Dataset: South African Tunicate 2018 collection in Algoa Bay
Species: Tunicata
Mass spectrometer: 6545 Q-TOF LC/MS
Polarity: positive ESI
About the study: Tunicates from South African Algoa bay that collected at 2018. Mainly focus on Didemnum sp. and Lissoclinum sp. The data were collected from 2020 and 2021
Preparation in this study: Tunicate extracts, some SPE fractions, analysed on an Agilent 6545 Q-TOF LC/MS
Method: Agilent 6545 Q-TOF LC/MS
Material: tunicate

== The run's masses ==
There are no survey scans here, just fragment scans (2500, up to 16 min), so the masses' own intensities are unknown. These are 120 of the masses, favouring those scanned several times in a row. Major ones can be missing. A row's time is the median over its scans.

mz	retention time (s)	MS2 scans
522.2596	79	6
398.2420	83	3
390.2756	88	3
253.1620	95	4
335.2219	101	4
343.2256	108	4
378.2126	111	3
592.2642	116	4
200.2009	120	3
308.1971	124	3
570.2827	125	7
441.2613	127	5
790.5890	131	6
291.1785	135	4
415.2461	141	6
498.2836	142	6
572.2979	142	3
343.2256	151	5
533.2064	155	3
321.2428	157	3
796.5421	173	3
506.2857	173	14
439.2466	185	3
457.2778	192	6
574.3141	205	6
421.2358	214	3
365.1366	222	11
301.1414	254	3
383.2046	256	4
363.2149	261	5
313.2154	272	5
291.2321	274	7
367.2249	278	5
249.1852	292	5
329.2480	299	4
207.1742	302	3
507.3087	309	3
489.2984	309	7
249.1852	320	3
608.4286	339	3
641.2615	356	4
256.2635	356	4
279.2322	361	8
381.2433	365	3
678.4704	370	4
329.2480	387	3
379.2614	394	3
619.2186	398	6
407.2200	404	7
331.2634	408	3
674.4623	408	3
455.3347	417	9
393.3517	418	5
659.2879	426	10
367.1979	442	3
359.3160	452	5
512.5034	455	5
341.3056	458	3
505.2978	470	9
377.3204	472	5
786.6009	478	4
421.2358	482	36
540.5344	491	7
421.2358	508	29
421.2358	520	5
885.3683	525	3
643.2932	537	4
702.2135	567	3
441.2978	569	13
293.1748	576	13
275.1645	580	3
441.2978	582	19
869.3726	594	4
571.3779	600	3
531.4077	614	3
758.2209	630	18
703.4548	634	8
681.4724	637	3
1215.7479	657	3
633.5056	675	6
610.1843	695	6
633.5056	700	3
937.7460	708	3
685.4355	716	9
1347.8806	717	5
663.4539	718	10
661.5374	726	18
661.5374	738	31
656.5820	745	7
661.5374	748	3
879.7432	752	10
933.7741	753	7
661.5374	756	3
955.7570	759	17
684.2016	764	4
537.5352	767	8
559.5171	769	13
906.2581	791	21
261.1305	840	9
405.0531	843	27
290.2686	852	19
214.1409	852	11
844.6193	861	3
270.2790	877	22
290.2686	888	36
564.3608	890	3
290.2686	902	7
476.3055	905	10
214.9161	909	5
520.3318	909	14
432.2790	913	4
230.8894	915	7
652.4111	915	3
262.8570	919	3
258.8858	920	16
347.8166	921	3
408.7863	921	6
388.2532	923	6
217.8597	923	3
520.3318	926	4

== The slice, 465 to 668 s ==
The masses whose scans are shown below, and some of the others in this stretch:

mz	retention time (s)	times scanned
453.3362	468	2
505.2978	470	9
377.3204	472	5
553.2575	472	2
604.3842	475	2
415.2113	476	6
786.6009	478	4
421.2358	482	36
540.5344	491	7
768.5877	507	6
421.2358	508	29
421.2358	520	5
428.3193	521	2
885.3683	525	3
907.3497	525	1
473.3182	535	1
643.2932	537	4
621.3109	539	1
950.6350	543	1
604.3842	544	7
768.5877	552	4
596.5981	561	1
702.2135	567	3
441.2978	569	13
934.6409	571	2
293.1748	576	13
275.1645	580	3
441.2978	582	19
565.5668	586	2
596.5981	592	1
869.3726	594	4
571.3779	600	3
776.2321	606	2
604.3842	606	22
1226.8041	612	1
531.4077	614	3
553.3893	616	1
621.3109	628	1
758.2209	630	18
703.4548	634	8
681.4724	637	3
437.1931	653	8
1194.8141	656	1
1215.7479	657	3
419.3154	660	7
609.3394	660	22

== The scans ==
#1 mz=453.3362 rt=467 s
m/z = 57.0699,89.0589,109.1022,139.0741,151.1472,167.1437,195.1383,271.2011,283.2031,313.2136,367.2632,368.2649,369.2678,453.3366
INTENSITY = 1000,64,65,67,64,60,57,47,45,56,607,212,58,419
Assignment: Tentatively Boldenone undecylenate, C=CCCCCCCCCC(=O)OC1CCC2C3CCC4=CC(=O)C=CC4(C)C3CCC12C or a related isomer (C30H44O3, [M+H]+). This scan alone may not settle the call.
Fragment ions:
  57.0699: C4H9+
  151.1472: C11H19+
  167.1437: C11H19O+
  195.1383: C12H19O2+
  367.2632: C25H35O2+ loss of C5H10O
  453.3366: C30H45O3+ precursor

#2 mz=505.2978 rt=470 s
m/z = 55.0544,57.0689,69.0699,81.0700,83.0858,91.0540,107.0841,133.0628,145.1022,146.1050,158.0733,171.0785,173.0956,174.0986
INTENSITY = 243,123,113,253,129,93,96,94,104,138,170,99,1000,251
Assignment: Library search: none. Formula: undetermined. By mass alone: 91.0540 C7H7+, 83.0858 C6H11+, 81.0700 C6H9+, 69.0699 C5H9+, 55.0544 C4H7+.

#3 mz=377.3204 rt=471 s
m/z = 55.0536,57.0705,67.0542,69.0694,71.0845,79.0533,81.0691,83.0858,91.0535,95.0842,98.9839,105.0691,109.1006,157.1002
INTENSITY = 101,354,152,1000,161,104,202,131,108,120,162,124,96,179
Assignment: Ion formula C28H41+; adduct and structure open.
Fragment ions:
  55.0536: C4H7+
  57.0705: C4H9+
  67.0542: C5H7+
  69.0694: C5H9+
  79.0533: C6H7+
  81.0691: C6H9+
  83.0858: C6H11+
  91.0535: C7H7+
  105.0691: C8H9+
  109.1006: C8H13+
  157.1002: C12H13+

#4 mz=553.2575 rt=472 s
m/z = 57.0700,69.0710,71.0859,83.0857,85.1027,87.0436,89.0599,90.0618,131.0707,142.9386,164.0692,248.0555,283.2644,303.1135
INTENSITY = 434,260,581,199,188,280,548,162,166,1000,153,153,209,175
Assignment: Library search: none. Formula: undetermined. By mass alone: 131.0707 C6H11O3+, 89.0599 C4H9O2+, 87.0436 C4H7O2+, 83.0857 C6H11+, 71.0859 C5H11+, 57.0700 C4H9+. Possible markers: 89.0599 (polyethylene glycol unit).

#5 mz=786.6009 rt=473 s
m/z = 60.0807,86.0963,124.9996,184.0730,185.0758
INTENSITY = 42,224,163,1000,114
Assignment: Lipid: PC 36:2 (C44H84NO8P, [M+H]+).
Fragment ions:
  60.0807: C3H10N+
  86.0963: C5H12N+
  124.9996: C2H6O4P+
  184.0730: C5H15NO4P+

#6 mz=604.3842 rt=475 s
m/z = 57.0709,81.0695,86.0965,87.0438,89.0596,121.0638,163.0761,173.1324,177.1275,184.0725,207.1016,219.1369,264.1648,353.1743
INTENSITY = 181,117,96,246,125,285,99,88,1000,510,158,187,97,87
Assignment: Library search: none. Formula: undetermined. By mass alone: 173.1324 C13H17+, 89.0596 C4H9O2+, 87.0438 C4H7O2+, 86.0965 C5H12N+, 81.0695 C6H9+.

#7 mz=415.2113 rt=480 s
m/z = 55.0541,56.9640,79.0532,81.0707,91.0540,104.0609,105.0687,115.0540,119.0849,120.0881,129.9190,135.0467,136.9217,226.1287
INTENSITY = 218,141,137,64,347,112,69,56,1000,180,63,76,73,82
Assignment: Best ion formula, uncertain: C24H31O6+.
Fragment ions:
  55.0541: C4H7+
  79.0532: C6H7+
  81.0707: C6H9+
  91.0540: C7H7+
  115.0540: C9H7+
  119.0849: C9H11+
Ranked candidates for C24H32O7 [M+H-H2O]+:
  Schizandrin, COc1cc2c(c(OC)c1OC)-c1c(cc(OC)c(OC)c1OC)CC(C)(O)C(C)C2: 0.23
  not listed: 0.77

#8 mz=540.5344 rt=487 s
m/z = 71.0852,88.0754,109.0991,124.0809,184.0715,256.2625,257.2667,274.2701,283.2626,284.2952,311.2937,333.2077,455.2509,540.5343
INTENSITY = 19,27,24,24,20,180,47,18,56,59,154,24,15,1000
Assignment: Ion formula C34H70NO3+; adduct and structure open.
Fragment ions:
  71.0852: C5H11+
  88.0754: C4H10NO+
  256.2625: C16H34NO+
  283.2626: C18H35O2+
  284.2952: C18H38NO+
  311.2937: C20H39O2+
  540.5343: C34H70NO3+ precursor

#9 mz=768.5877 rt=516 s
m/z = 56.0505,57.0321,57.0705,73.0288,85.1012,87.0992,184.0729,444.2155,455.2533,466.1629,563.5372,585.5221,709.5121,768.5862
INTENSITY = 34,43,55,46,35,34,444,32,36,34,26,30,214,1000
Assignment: Probably PC O-36:4, C44H82NO7P, as [M+H]+.
Fragment ions:
  57.0705: C4H9+
  73.0288: C3H5O2+
  85.1012: C6H13+
  184.0729: C5H15NO4P+
  444.2155: C21H35NO7P+
  455.2533: C24H40O6P+
  563.5372: C37H71O3+
  585.5221: C39H69O3+ loss of C5H14NO4P
  768.5862: C44H83NO7P+ precursor

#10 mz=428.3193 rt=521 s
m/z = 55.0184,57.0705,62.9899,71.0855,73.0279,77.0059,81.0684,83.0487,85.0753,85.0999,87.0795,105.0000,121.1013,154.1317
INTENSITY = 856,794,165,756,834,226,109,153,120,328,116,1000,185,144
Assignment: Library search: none. Formula candidates: C24H46NO3S+ 0.68. Top candidate: [M+H]+ of C24H45NO3S. Assuming C24H46NO3S+: peaks explained: 121.1013 C9H13+, 105.0000 C3H5O2S+, 87.0795 C5H11O+, 83.0487 C5H7O+, 77.0059 C2H5OS+, 73.0279 C3H5O2+, 71.0855 C5H11+, 62.9899 CH3OS+, 57.0705 C4H9+, 55.0184 C3H3O+.

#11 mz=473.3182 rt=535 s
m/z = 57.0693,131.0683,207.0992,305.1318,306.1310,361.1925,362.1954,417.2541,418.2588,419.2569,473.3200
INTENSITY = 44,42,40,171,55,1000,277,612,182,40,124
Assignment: Likely formula C29H45O3P ([M+H]+, ion C29H46O3P+).
Fragment ions:
  57.0693: C4H9+
  361.1925: C21H30O3P+ loss of C8H16
  417.2541: C25H38O3P+ loss of C4H8
  473.3200: C29H46O3P+ precursor
Ranked candidates for C29H45O3P [M+H]+:
  CC(C)(C)c1ccc(OP(C)(=O)Oc2ccc(C(C)(C)C)cc2C(C)(C)C)c(C(C)(C)C)c1: 0.25
  bis(2,4-ditert-butylphenyl) methyl phosphite, COP(Oc1ccc(C(C)(C)C)cc1C(C)(C)C)Oc1ccc(C(C)(C)C)cc1C(C)(C)C: 0.14
  Cc1cc(C(C)(C)C)c(OP(O)Oc2ccc(C(C)(C)C)cc2C(C)(C)C)c(C(C)(C)C)c1: 0.11
  not listed: 0.50

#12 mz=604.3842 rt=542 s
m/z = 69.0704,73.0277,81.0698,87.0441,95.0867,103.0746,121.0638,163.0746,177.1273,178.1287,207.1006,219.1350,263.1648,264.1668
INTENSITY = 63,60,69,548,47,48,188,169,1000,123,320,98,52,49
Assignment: Likely Cc1cc(CCC(=O)OCCOCCOCCOC(=O)CCc2cc(C)c(O)c(C(C)(C)C)c2)cc(C(C)(C)C)c1O (C34H50O8, [M+NH4]+).
Fragment ions:
  69.0704: C5H9+
  73.0277: C3H5O2+
  81.0698: C6H9+
  87.0441: C4H7O2+
  103.0746: C5H11O2+
  121.0638: C8H9O+
  163.0746: C10H11O2+
  177.1273: C12H17O+ (piece *Cc1cc(C)c(O)c(C(C)(C)C)c1)
  207.1006: C12H15O3+
  263.1648: C16H23O3+ (piece *CCOC(=O)CCc1cc(C)c(O)c(C(C)(C)C)c1)
Ranked candidates for C34H50O8 [M+NH4]+:
  Cc1cc(CCC(=O)OCCOCCOCCOC(=O)CCc2cc(C)c(O)c(C(C)(C)C)c2)cc(C(C)(C)C)c1O: 0.81
  not listed: 0.19

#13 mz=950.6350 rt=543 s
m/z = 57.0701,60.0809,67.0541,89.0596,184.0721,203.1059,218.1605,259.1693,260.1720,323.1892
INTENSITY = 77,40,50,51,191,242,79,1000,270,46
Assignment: Best ion formula, uncertain: C56H88NO11+.
Fragment ions:
  57.0701: C4H9+
  67.0541: C5H7+
  203.1059: C13H15O2+
  259.1693: C17H23O2+

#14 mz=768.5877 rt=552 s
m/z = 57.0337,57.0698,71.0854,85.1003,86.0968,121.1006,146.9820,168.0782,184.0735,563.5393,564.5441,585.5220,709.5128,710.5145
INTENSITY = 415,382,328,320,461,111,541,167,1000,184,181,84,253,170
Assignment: Best ion formula, uncertain: C42H84NNaO7P+.
Fragment ions:
  57.0337: C3H5O+
  57.0698: C4H9+
  71.0854: C5H11+
  85.1003: C6H13+
  86.0968: C5H12N+
  121.1006: C9H13+
  146.9820: C2H5NaO4P+
  709.5128: C39H75NaO7P+ loss of C3H9N

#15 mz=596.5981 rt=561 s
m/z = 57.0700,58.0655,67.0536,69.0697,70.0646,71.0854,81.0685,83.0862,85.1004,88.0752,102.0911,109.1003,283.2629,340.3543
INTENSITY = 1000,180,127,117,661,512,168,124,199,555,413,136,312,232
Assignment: Ion formula C38H78NO3+; adduct and structure open.
Fragment ions:
  57.0700: C4H9+
  67.0536: C5H7+
  69.0697: C5H9+
  71.0854: C5H11+
  83.0862: C6H11+
  85.1004: C6H13+
  109.1003: C8H13+
  283.2629: C18H35O2+

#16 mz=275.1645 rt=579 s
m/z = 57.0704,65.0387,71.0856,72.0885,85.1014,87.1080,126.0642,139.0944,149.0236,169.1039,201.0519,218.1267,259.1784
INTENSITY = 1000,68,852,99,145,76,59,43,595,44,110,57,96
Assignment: Ion formula C17H23O3+; adduct and structure open.
Fragment ions:
  57.0704: C4H9+
  65.0387: C5H5+
  71.0856: C5H11+
  85.1014: C6H13+ loss of C11H10O3
  149.0236: C8H5O3+ loss of C9H18
Ranked candidates for C17H24O4 [M+H-H2O]+:
  monoisononyl phthalate, CC(C)CCCCCCOC(=O)c1ccccc1C(=O)O: 0.22
  2-(3,5,5-trimethylhexoxycarbonyl)benzoic acid, CC(CCOC(=O)c1ccccc1C(=O)O)CC(C)(C)C: 0.05
  not listed: 0.73

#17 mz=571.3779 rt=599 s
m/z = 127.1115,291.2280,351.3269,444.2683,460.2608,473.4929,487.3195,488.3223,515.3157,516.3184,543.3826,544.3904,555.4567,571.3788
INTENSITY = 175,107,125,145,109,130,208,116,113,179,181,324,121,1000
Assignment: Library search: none. Formula: undetermined. Neutral losses: CO to 543.3826, C4H8 to 515.3157.

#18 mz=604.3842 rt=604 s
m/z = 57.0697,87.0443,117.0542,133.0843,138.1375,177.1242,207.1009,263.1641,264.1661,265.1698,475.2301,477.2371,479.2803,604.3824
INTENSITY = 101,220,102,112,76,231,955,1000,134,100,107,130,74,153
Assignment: Likely Cc1cc(CCC(=O)OCCOCCOCCOC(=O)CCc2cc(C)c(O)c(C(C)(C)C)c2)cc(C(C)(C)C)c1O (C34H50O8, [M+NH4]+). Class: Benzene and substituted derivatives.
Fragment ions:
  57.0697: C4H9+ (piece *C(C)(C)C)
  87.0443: C4H7O2+
  117.0542: C5H9O3+
  207.1009: C12H15O3+
  263.1641: C16H23O3+ (piece *CCOC(=O)CCc1cc(C)c(O)c(C(C)(C)C)c1)
  475.2301: C26H35O8+ loss of C8H19N
  477.2371: C25H35NO8+•
  604.3824: C34H54NO8+ precursor
Ranked candidates for C34H50O8 [M+NH4]+:
  Cc1cc(CCC(=O)OCCOCCOCCOC(=O)CCc2cc(C)c(O)c(C(C)(C)C)c2)cc(C(C)(C)C)c1O: 0.70
  Cc1cc(O)c(C(C)(C)C)cc1CCC(=O)OCCOCCOCCOC(=O)CCc1cc(C(C)(C)C)c(O)cc1C: 0.05
  not listed: 0.25

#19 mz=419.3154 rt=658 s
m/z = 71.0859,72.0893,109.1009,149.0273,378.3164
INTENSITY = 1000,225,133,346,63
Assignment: Likely formula C26H42O4 ([M+H]+, ion C26H43O4+).
Fragment ions:
  71.0859: C5H11+
  109.1009: C8H13+
Ranked candidates for C26H42O4 [M+H]+:
  Diisononyl phthalate, CC(C)CCCCCCOC(=O)c1ccccc1C(=O)OCCCCCCC(C)C: 0.26
  Octyl decyl phthalate, CCCCCCCCCCOC(=O)c1ccccc1C(=O)OCCCCCCCC: 0.04
  bis(4,6-dimethylheptyl) benzene-1,2-dicarboxylate, CC(C)CC(C)CCCOC(=O)c1ccccc1C(=O)OCCCC(C)CC(C)C: 0.03
  CC(C)CCCCCCCOC(=O)c1ccccc1C(=O)OCCCCCC(C)C: 0.03
  not listed: 0.64

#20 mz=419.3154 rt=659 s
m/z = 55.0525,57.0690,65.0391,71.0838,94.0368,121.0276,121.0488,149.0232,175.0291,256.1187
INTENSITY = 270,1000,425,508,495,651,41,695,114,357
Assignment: Tentatively Diisononyl phthalate, CC(C)CCCCCCOC(=O)c1ccccc1C(=O)OCCCCCCC(C)C or a related isomer (C26H42O4, [M+H]+).
Fragment ions:
  57.0690: C4H9+
  65.0391: C5H5+
  121.0276: C7H5O2+
  121.0488: C4H9O4+
  149.0232: C8H5O3+

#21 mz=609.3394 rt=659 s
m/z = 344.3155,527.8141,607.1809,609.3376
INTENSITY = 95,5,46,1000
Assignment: Best ion formula, uncertain: C34H50NaO8+. This scan alone may not settle the call.

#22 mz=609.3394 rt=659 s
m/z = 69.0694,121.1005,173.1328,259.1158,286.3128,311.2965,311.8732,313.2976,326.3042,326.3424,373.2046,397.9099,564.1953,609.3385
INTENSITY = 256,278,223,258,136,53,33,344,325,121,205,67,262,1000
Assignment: Best ion formula, uncertain: C34H50NaO8+. This scan alone may not settle the call.

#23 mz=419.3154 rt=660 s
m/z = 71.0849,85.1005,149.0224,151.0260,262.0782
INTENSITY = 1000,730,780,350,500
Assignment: Best ion formula, uncertain: C26H43O4+.
Fragment ions:
  71.0849: C5H11+
  85.1005: C6H13+
  149.0224: C8H5O3+
Ranked candidates for C26H42O4 [M+H]+:
  Maxacalcitol, C=C1C(=CC=C2CCCC3(C)C2CCC3C(C)OCCC(C)(C)O)CC(O)CC1O: 0.32
  Diisononyl phthalate, CC(C)CCCCCCOC(=O)c1ccccc1C(=O)OCCCCCCC(C)C: 0.06
  Bis(3,5,5-trimethylhexyl) phthalate, CC(CCOC(=O)c1ccccc1C(=O)OCCC(C)CC(C)(C)C)CC(C)(C)C: 0.04
  not listed: 0.58

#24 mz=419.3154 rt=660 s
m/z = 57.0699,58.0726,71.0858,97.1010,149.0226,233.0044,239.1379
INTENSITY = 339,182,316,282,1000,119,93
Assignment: Tentatively Diisononyl phthalate, CC(C)CCCCCCOC(=O)c1ccccc1C(=O)OCCCCCCC(C)C or a related isomer (C26H42O4, [M+H]+). Class: Benzene and substituted derivatives.
Fragment ions:
  57.0699: C4H9+
  71.0858: C5H11+
  97.1010: C7H13+
  149.0226: C8H5O3+

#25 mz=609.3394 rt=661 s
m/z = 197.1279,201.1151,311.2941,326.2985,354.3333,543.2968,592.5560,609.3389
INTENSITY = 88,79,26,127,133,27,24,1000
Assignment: Best ion formula, uncertain: C34H50NaO8+. This scan alone may not settle the call.

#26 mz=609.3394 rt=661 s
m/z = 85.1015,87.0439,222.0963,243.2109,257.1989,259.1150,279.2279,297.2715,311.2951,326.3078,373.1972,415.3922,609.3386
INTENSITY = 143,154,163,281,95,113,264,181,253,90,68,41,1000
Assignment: Best ion formula, uncertain: C34H50NaO8+. This scan alone may not settle the call.
Fragment ions:
  85.1015: C6H13+
  87.0439: C4H7O2+
  243.2109: C18H27+
  259.1150: C10H20NaO6+
  279.2279: C16H32NaO2+
  311.2951: C20H39O2+
  373.1972: C20H30NaO5+
  609.3386: C34H50NaO8+ precursor

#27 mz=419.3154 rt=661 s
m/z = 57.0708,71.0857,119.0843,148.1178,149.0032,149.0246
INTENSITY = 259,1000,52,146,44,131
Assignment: Tentatively Diisononyl phthalate, CC(C)CCCCCCOC(=O)c1ccccc1C(=O)OCCCCCCC(C)C or a related isomer (C26H42O4, [M+H]+). Class: Benzene and substituted derivatives.
Fragment ions:
  57.0708: C4H9+
  71.0857: C5H11+

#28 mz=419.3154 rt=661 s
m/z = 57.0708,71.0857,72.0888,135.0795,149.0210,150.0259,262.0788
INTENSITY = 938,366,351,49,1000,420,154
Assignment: Ion formula C26H43O4+; adduct and structure open. This scan alone may not settle the call. Much of the strong signal is not assigned to this ion.

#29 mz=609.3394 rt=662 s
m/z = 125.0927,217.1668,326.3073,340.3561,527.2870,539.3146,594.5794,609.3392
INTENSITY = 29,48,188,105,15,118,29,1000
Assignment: Best ion formula, uncertain: C34H50NaO8+. This scan alone may not settle the call.

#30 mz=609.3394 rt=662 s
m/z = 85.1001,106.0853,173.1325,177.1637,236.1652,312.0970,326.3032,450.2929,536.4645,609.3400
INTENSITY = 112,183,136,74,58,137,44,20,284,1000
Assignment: Best ion formula, uncertain: C34H50NaO8+. This scan alone may not settle the call.

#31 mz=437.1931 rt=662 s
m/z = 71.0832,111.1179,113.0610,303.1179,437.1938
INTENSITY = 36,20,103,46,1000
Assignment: Best ion formula, uncertain: C24H30NaO6+.

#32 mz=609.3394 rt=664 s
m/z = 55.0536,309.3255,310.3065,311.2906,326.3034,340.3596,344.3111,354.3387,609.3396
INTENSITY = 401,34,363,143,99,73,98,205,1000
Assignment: Best ion formula, uncertain: C34H50NaO8+. This scan alone may not settle the call.

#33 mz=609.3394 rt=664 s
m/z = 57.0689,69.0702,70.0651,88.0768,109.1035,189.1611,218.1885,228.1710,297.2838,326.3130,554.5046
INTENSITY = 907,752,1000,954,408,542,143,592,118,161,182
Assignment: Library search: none. Formula: undetermined. By mass alone: 70.0651 C4H8N+, 69.0702 C5H9+. Possible markers: 70.0651 (proline immonium).

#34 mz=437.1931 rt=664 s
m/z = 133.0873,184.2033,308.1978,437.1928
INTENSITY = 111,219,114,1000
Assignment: Best ion formula, uncertain: C24H30NaO6+. This scan alone may not settle the call.

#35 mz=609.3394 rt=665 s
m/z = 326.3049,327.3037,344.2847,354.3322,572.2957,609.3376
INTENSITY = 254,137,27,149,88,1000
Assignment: Best ion formula, uncertain: C34H50NaO8+. This scan alone may not settle the call.

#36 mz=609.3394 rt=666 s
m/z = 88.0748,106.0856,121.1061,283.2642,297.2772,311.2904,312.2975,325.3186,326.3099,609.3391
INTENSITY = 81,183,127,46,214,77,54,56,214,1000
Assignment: Best ion formula, uncertain: C34H50NaO8+. This scan alone may not settle the call.

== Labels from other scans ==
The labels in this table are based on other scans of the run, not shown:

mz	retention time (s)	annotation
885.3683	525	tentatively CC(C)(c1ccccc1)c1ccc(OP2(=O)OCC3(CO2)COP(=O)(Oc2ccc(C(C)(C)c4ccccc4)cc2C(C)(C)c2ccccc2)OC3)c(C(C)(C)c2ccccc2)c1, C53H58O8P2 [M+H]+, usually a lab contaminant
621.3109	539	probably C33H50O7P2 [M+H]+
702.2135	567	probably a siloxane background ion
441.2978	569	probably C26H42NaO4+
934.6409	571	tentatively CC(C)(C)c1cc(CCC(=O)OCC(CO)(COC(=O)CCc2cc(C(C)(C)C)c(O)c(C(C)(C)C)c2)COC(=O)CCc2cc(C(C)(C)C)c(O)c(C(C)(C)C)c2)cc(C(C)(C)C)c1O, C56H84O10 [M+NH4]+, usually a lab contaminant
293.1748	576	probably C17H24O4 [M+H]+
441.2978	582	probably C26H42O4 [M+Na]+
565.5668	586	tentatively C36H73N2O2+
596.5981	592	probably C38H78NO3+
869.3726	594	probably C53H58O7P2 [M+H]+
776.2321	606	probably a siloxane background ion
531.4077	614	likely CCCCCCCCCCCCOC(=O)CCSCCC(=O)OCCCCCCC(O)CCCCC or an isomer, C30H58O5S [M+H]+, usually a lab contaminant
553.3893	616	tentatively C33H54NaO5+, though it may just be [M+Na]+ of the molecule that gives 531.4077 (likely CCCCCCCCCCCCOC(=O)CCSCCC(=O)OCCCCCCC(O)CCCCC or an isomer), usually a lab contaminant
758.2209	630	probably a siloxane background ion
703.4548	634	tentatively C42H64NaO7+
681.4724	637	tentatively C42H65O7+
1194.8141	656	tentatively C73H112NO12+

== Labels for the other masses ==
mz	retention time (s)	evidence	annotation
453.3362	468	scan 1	tentatively Boldenone undecylenate or an isomer, C30H44O3 [M+H]+
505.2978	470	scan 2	unassigned
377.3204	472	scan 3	C28H41+
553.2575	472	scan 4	unassigned
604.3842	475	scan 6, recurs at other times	unassigned (perhaps background, or a peak's tail)
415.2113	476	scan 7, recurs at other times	tentatively C24H31O6+ (perhaps background, or a peak's tail)
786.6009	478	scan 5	PC 36:2, C44H84NO8P [M+H]+
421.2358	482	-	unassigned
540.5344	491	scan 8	C34H70NO3+
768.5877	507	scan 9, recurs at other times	likely PC O-36:4, C44H82NO7P [M+H]+ (perhaps background, or a peak's tail)
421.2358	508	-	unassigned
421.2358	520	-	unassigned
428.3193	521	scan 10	unassigned
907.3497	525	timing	probably [M+Na]+ of the molecule that gives 885.3683 (C53H58O8P2), usually a lab contaminant
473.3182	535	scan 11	probably C29H45O3P [M+H]+
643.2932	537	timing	probably [M+Na]+ of the molecule that gives 621.3109 (C33H50O7P2)
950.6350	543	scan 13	tentatively C56H88NO11+
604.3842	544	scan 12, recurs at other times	likely Cc1cc(CCC(=O)OCCOCCOCCOC(=O)CCc2cc(C)c(O)c(C(C)(C)C)c2)cc(C(C)(C)C)c1O, C34H50O8 [M+NH4]+, usually a lab contaminant (perhaps background, or a peak's tail)
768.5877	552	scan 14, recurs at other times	tentatively C42H84NNaO7P+ (perhaps background, or a peak's tail)
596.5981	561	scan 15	C38H78NO3+
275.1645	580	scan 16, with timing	probably [M+H-H2O]+ of the molecule that gives 293.1748 (C17H24O4)
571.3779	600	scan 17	unassigned
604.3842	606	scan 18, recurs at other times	likely Cc1cc(CCC(=O)OCCOCCOCCOC(=O)CCc2cc(C)c(O)c(C(C)(C)C)c2)cc(C(C)(C)C)c1O, C34H50O8 [M+NH4]+, usually a lab contaminant (perhaps background, or a peak's tail)
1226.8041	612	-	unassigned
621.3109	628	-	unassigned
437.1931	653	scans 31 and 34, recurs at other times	tentatively C24H30NaO6+ (perhaps background, or a peak's tail)
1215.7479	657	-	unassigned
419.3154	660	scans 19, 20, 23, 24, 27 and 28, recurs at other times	tentatively Diisononyl phthalate or an isomer, C26H42O4 [M+H]+, usually a lab contaminant (perhaps background, or a peak's tail)
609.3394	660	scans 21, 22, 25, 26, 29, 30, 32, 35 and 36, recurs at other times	tentatively C34H50NaO8+ (perhaps background, or a peak's tail)

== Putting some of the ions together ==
- At 525 s, 2 masses probably come from one molecule, tentatively CC(C)(c1ccccc1)c1ccc(OP2(=O)OCC3(CO2)COP(=O)(Oc2ccc(C(C)(C)c4ccccc4)cc2C(C)(C)c2ccccc2)OC3)c(C(C)(C)c2ccccc2)c1 (C53H58O8P2), usually a lab contaminant: 885.3683 [M+H]+ and 907.3497 [M+Na]+.
- At 539 s, 2 masses probably come from one molecule, C33H50O7P2: 621.3109 [M+H]+ and 643.2932 [M+Na]+.
- At 576 s, 2 masses probably come from one molecule, C17H24O4: 293.1748 [M+H]+ and 275.1645 [M+H-H2O]+.